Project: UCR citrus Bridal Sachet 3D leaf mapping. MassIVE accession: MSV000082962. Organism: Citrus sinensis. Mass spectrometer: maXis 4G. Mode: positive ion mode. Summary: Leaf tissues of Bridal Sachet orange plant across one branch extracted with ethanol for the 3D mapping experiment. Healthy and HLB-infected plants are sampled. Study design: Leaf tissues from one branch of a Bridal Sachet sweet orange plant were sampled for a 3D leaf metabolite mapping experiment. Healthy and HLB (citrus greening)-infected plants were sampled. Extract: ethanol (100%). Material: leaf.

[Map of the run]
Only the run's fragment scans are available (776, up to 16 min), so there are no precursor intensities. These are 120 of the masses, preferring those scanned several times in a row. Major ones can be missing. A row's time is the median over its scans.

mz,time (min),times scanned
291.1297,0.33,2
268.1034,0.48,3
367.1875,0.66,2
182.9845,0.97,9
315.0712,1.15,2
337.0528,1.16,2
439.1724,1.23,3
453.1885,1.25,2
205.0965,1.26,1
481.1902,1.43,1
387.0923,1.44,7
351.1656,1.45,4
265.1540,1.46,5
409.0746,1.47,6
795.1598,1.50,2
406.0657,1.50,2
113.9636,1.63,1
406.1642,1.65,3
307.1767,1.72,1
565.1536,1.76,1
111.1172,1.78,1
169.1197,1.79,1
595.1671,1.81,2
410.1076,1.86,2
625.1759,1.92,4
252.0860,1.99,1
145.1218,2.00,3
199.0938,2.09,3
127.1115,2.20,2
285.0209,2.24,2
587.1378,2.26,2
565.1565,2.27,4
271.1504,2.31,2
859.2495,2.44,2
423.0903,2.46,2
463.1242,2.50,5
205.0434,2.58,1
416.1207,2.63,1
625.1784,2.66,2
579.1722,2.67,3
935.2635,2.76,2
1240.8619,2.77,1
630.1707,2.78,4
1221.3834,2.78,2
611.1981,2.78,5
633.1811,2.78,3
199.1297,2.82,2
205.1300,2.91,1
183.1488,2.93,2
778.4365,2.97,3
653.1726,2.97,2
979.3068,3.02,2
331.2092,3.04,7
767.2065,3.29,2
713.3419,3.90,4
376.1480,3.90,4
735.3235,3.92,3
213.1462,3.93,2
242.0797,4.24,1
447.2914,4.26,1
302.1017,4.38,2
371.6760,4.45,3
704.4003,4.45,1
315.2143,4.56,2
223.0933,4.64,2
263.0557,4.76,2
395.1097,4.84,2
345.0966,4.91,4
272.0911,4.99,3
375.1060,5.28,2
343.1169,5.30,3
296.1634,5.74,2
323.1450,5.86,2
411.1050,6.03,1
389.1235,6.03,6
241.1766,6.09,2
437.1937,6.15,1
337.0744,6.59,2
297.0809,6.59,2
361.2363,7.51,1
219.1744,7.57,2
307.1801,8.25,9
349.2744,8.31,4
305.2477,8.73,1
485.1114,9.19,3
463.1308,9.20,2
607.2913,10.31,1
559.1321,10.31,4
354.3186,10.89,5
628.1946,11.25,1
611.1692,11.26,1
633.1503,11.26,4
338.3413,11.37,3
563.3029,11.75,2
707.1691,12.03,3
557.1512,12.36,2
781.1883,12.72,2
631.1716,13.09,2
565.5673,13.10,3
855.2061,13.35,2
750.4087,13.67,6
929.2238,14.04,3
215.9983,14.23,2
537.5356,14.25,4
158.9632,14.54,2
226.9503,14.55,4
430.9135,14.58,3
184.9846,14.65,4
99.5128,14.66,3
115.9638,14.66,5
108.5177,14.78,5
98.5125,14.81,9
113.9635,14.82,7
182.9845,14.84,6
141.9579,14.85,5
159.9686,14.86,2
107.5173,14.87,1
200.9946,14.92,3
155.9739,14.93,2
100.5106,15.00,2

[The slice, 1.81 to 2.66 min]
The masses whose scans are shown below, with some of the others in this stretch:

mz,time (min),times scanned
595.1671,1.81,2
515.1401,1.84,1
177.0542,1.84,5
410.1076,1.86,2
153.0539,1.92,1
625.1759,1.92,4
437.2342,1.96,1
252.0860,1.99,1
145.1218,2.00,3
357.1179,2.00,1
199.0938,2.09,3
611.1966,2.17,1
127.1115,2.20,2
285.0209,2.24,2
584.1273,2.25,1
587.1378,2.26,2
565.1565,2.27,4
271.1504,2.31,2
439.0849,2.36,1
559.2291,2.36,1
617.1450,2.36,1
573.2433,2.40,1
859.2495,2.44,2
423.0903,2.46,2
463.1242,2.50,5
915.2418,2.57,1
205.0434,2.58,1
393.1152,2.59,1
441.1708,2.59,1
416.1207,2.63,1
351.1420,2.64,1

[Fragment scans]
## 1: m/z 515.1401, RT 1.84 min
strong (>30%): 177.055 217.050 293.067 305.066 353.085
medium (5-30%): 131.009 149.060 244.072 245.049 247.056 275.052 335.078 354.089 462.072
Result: Composition C22H27O14+; not identified further. A better scan would help confirm this. Estimated probability 0.91.
Peak assignments: 149.060: C9H9O2+ | 177.055: C10H9O3+ | 217.050: C12H9O4+ | 245.049: C6H13O10+ | 275.052: C14H11O6+ | 305.066: C15H13O7+ | 353.085: C16H17O9+

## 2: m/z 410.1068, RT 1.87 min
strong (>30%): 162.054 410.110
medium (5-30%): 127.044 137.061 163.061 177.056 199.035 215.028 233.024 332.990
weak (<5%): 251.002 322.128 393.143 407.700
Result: Likely formula C18H19NO10 ([M+H]+, ion C18H20NO10+). A better scan would help confirm this. Estimated probability 0.85.
Peak assignments: 162.054: C9H8NO2+ | 251.002: C7H7O10+ | 322.128: C16H20NO6+ (loss of C2O4) | 410.110: C18H20NO10+ precursor

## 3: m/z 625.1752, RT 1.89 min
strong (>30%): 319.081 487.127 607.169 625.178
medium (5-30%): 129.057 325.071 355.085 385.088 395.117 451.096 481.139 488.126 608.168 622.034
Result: Best ion formula, uncertain: C28H33O16+. Estimated probability 0.83.
Peak assignments: 319.081: C16H15O7+ | 325.071: C18H13O6+ | 355.085: C12H19O12+ | 385.088: C20H17O8+ | 395.117: C15H23O12+ | 487.127: C17H27O16+ | 607.169: C28H31O15+ (loss of H2O) | 625.178: C28H33O16+ precursor

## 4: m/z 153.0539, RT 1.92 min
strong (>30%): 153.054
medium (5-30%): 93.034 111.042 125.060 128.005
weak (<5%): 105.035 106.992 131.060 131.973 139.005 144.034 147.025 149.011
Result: Likely formula C8H8O3 ([M+H]+, ion C8H9O3+). Estimated probability 0.85.
Peak assignments: 93.034: C6H5O+ (loss of C2H4O2) | 111.042: C6H7O2+ (loss of C2H2O) | 125.060: C7H9O2+ (loss of CO) | 153.054: C8H9O3+ precursor
Possible structures for C8H8O3 [M+H]+ (probability): Vanillin, COc1cc(C=O)ccc1O (0.33) | 4-methoxy-3-methyl-5-methylidenecyclopent-3-ene-1,2-dione, C=C1C(=O)C(=O)C(C)=C1OC (0.04) | 6,7-dihydro-5H-cyclopenta[b]pyran-2,4-dione, O=C1CC(=O)C2=C(CCC2)O1 (0.03) | not listed (0.60)

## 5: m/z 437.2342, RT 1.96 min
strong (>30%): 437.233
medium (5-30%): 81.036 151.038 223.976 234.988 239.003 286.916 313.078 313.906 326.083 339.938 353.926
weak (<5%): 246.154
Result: Composition C18H38NaO10+; not identified further. This ion alone may not settle the call.

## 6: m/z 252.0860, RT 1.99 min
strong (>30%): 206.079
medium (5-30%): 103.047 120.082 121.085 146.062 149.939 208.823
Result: Best ion formula, uncertain: C12H14NO5+. Estimated probability 0.65.
Peak assignments: 206.079: C11H12NO3+ (loss of CH2O2)
Possible structures for C12H13NO5 [M+H]+ (probability): 2-[(2-methoxy-2-oxoacetyl)amino]-3-phenylpropanoic acid, COC(=O)C(=O)NC(Cc1ccccc1)C(=O)O (in silico) (0.11) | not listed (0.89)

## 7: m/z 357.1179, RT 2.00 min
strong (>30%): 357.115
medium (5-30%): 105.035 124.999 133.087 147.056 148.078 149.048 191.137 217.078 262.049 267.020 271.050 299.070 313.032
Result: Best ion formula, uncertain: C14H22NaO9+. This ion alone may not settle the call.

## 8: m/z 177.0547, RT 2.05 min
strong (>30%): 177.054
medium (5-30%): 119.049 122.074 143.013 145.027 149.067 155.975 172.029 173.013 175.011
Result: Best ion formula, uncertain: C10H9O3+.

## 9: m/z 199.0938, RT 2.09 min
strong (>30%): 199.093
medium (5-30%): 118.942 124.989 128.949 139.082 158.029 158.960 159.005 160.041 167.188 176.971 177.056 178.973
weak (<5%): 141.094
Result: Composition C8H16NaO4+; not identified further. This ion alone may not settle the call.

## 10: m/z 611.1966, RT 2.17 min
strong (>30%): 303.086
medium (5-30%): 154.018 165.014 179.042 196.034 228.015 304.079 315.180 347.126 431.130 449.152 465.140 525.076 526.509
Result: [M+H]+ of C28H34O15; a weak lead is Neohesperidin, COc1ccc(C2CC(=O)c3c(O)cc(OC4OC(CO)C(O)C(O)C4OC4OC(C)C(O)C(O)C4O)cc3O2)cc1O or something close to it. Estimated probability 0.56.
Peak assignments: 303.086: C16H15O6+ | 315.180: C16H27O6+ | 431.130: C22H23O9+ | 465.140: C22H25O11+

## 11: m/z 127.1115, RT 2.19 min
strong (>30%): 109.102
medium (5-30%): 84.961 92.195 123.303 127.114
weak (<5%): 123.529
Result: Likely formula C8H14O ([M+H]+, ion C8H15O+). Estimated probability 0.75.
Peak assignments: 109.102: C8H13+ (loss of H2O)

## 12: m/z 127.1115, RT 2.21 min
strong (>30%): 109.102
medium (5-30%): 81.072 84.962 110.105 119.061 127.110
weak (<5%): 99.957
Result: Best ion formula, uncertain: C8H15O+. A better scan would help confirm this. Estimated probability 0.89.
Peak assignments: 109.102: C8H13+ (loss of H2O) | 127.110: C8H15O+ precursor

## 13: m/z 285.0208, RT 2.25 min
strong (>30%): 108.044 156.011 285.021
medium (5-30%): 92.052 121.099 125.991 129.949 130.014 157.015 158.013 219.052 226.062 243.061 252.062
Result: [M+H]+ of C10H9ClN4O2S, probably Sulfachloropyridazine, Nc1ccc(S(=O)(=O)Nc2ccc(Cl)nn2)cc1. Estimated probability 0.87. Class: Benzene and substituted derivatives.
Peak assignments: 108.044: C6H6NO+ | 129.949: C4HClNS+ | 156.011: C6H6NO2S+ | 285.021: C10H10ClN4O2S+ precursor
Possible structures for C10H9ClN4O2S [M+H]+ (probability): Sulfachloropyridazine, Nc1ccc(S(=O)(=O)Nc2ccc(Cl)nn2)cc1 (0.87) | Sulfaclozine, Nc1ccc(S(=O)(=O)Nc2cncc(Cl)n2)cc1 (0.04) | not listed (0.09)

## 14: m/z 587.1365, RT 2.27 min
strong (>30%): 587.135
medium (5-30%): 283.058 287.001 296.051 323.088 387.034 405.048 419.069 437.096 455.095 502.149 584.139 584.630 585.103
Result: Best ion formula, uncertain: C26H28NaO14+. Estimated probability 0.80.
Peak assignments: 419.069: C21H16NaO8+ | 587.135: C26H28NaO14+ precursor

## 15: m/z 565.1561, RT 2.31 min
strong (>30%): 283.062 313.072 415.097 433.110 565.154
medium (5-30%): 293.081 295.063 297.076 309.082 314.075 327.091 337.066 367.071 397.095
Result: Likely Isovitexin 2''-O-arabinoside, O=c1cc(-c2ccc(O)cc2)oc2cc(O)c(C3OC(CO)C(O)C(O)C3OC3OCC(O)C(O)C3O)c(O)c12 or a close isomer (C26H28O14, [M+H]+). Estimated probability 0.74.
Peak assignments: 293.081: C18H13O4+ | 295.063: C10H15O10+ | 297.076: C17H13O5+ | 309.082: C11H17O10+ | 313.072: C17H13O6+ | 327.091: C11H19O11+ | 337.066: C19H13O6+ | 397.095: C14H21O13+ | 415.097: C21H19O9+ | 433.110: C21H21O10+ | 565.154: C26H29O14+ precursor
Possible structures for C26H28O14 [M+H]+ (probability): Isovitexin 2''-O-arabinoside, O=c1cc(-c2ccc(O)cc2)oc2cc(O)c(C3OC(CO)C(O)C(O)C3OC3OCC(O)C(O)C3O)c(O)c12 (0.09) | O=c1cc(-c2ccc(O)cc2)oc2c(C3OC(CO)C(O)C(O)C3OC3OC(CO)C(O)C3O)c(O)cc(O)c12 (0.04) | not listed (0.87)

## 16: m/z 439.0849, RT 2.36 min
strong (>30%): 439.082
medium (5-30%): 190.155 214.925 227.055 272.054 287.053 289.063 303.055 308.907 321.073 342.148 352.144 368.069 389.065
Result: Composition C17H20NaO12+; not identified further. This ion alone may not settle the call.

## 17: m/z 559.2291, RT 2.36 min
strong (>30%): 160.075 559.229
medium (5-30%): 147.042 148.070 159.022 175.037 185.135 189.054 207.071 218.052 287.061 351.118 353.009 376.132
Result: Likely formula C28H34N2O10 ([M+H]+, ion C28H35N2O10+). A better scan would help confirm this. Estimated probability 0.75.
Peak assignments: 160.075: C10H10NO+ | 175.037: C10H7O3+ | 189.054: C11H9O3+ | 351.118: C16H19N2O7+ | 559.229: C28H35N2O10+ precursor
Possible structures for C28H34N2O10 [M+H]+ (probability): CNCCc1c[nH]c2ccc(OC3OC(COC(=O)C=Cc4cc(OC)c(O)c(OC)c4)C(O)C(O)C3O)cc12 (in silico) (0.12) | not listed (0.88)

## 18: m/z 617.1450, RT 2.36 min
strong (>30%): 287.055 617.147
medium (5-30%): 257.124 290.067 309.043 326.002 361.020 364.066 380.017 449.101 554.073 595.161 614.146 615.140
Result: Best ion formula, uncertain: C27H30NaO15+. Estimated probability 0.53.
Peak assignments: 257.124: C9H21O8+ | 287.055: C15H11O6+

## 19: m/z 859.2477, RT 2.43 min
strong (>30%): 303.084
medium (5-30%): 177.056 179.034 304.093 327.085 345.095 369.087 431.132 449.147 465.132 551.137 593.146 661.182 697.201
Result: Likely formula C37H46O23 ([M+H]+, ion C37H47O23+). Estimated probability 0.87. Class: Flavonoids.
Peak assignments: 179.034: C9H7O4+ | 303.084: C16H15O6+ | 327.085: C18H15O6+ | 345.095: C18H17O7+ | 431.132: C22H23O9+ | 449.147: C15H29O15+ | 465.132: C29H21O6+ | 551.137: C25H27O14+ | 593.146: C27H29O15+ | 661.182: C24H37O21+

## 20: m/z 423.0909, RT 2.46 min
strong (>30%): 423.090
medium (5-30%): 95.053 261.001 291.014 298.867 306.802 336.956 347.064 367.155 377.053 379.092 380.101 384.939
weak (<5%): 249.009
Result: Best ion formula, uncertain: C17H20NaO11+. A better scan would help confirm this.

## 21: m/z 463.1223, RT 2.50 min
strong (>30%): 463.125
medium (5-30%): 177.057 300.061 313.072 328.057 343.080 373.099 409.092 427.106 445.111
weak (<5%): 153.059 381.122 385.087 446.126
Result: Best ion formula, uncertain: C22H23O11+.

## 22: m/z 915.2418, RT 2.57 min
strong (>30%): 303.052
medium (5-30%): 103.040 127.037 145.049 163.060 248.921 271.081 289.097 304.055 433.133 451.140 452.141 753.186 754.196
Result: Likely formula C39H46O25 ([M+H]+, ion C39H47O25+). Estimated probability 0.85.
Peak assignments: 103.040: C4H7O3+ | 127.037: C6H7O3+ | 145.049: C6H9O4+ | 163.060: C6H11O5+ | 271.081: C12H15O7+ | 289.097: C23H13+ | 303.052: C8H15O12+ | 433.133: C18H25O12+ | 753.186: C33H37O20+

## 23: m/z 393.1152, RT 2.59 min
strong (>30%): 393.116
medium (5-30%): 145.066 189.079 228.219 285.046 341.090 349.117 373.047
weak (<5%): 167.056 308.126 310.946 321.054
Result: Best ion formula, uncertain: C17H22NaO9+. This ion alone may not settle the call.

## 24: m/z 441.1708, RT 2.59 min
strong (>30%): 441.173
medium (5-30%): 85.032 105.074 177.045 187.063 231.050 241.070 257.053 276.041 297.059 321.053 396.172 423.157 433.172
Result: Best ion formula, uncertain: C19H30NaO10+. A better scan would help confirm this.

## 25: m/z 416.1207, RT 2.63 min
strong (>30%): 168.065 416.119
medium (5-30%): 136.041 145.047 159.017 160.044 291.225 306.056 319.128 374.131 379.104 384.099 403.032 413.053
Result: Composition C17H22NO11+; not identified further. A better scan would help confirm this.

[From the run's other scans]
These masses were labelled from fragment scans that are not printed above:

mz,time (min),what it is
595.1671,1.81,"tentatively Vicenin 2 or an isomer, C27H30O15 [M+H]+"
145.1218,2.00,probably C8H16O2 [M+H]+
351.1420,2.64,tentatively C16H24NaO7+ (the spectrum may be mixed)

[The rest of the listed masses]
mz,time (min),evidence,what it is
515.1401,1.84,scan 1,probably C22H27O14+
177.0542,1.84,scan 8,tentatively C10H9O3+
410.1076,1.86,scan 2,probably C18H19NO10 [M+H]+
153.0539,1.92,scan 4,probably C8H8O3 [M+H]+
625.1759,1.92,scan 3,tentatively C28H33O16+
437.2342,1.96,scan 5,probably C18H38NaO10+
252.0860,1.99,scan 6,tentatively C12H14NO5+
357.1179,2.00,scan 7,tentatively C14H22NaO9+
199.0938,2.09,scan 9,probably C8H16NaO4+
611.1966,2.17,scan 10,"tentatively Neohesperidin or an isomer, C28H34O15 [M+H]+"
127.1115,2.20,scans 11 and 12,probably C8H14O [M+H]+
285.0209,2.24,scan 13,"likely Sulfachloropyridazine, C10H9ClN4O2S [M+H]+, often an added standard"
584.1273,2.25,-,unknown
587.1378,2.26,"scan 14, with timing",probably [M+Na]+ of the molecule that gives 565.1565 (likely Isovitexin 2''-O-arabinoside or an isomer)
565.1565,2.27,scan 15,"likely Isovitexin 2''-O-arabinoside or an isomer, C26H28O14 [M+H]+"
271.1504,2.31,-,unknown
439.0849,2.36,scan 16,probably C17H20NaO12+
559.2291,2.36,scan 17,probably C28H34N2O10 [M+H]+
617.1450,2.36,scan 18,tentatively C27H30NaO15+
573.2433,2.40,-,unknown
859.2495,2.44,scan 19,probably C37H46O23 [M+H]+
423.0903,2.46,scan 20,tentatively C17H20NaO11+
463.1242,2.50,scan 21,tentatively C22H23O11+
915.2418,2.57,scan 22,probably C39H46O25 [M+H]+
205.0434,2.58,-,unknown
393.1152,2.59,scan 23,tentatively C17H22NaO9+
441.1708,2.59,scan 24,tentatively C19H30NaO10+
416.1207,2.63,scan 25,probably C17H22NO11+

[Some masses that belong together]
- At 2.27 min, 2 masses probably come from one molecule, likely Isovitexin 2''-O-arabinoside or an isomer (C26H28O14): 565.1565 [M+H]+ and 587.1378 [M+Na]+.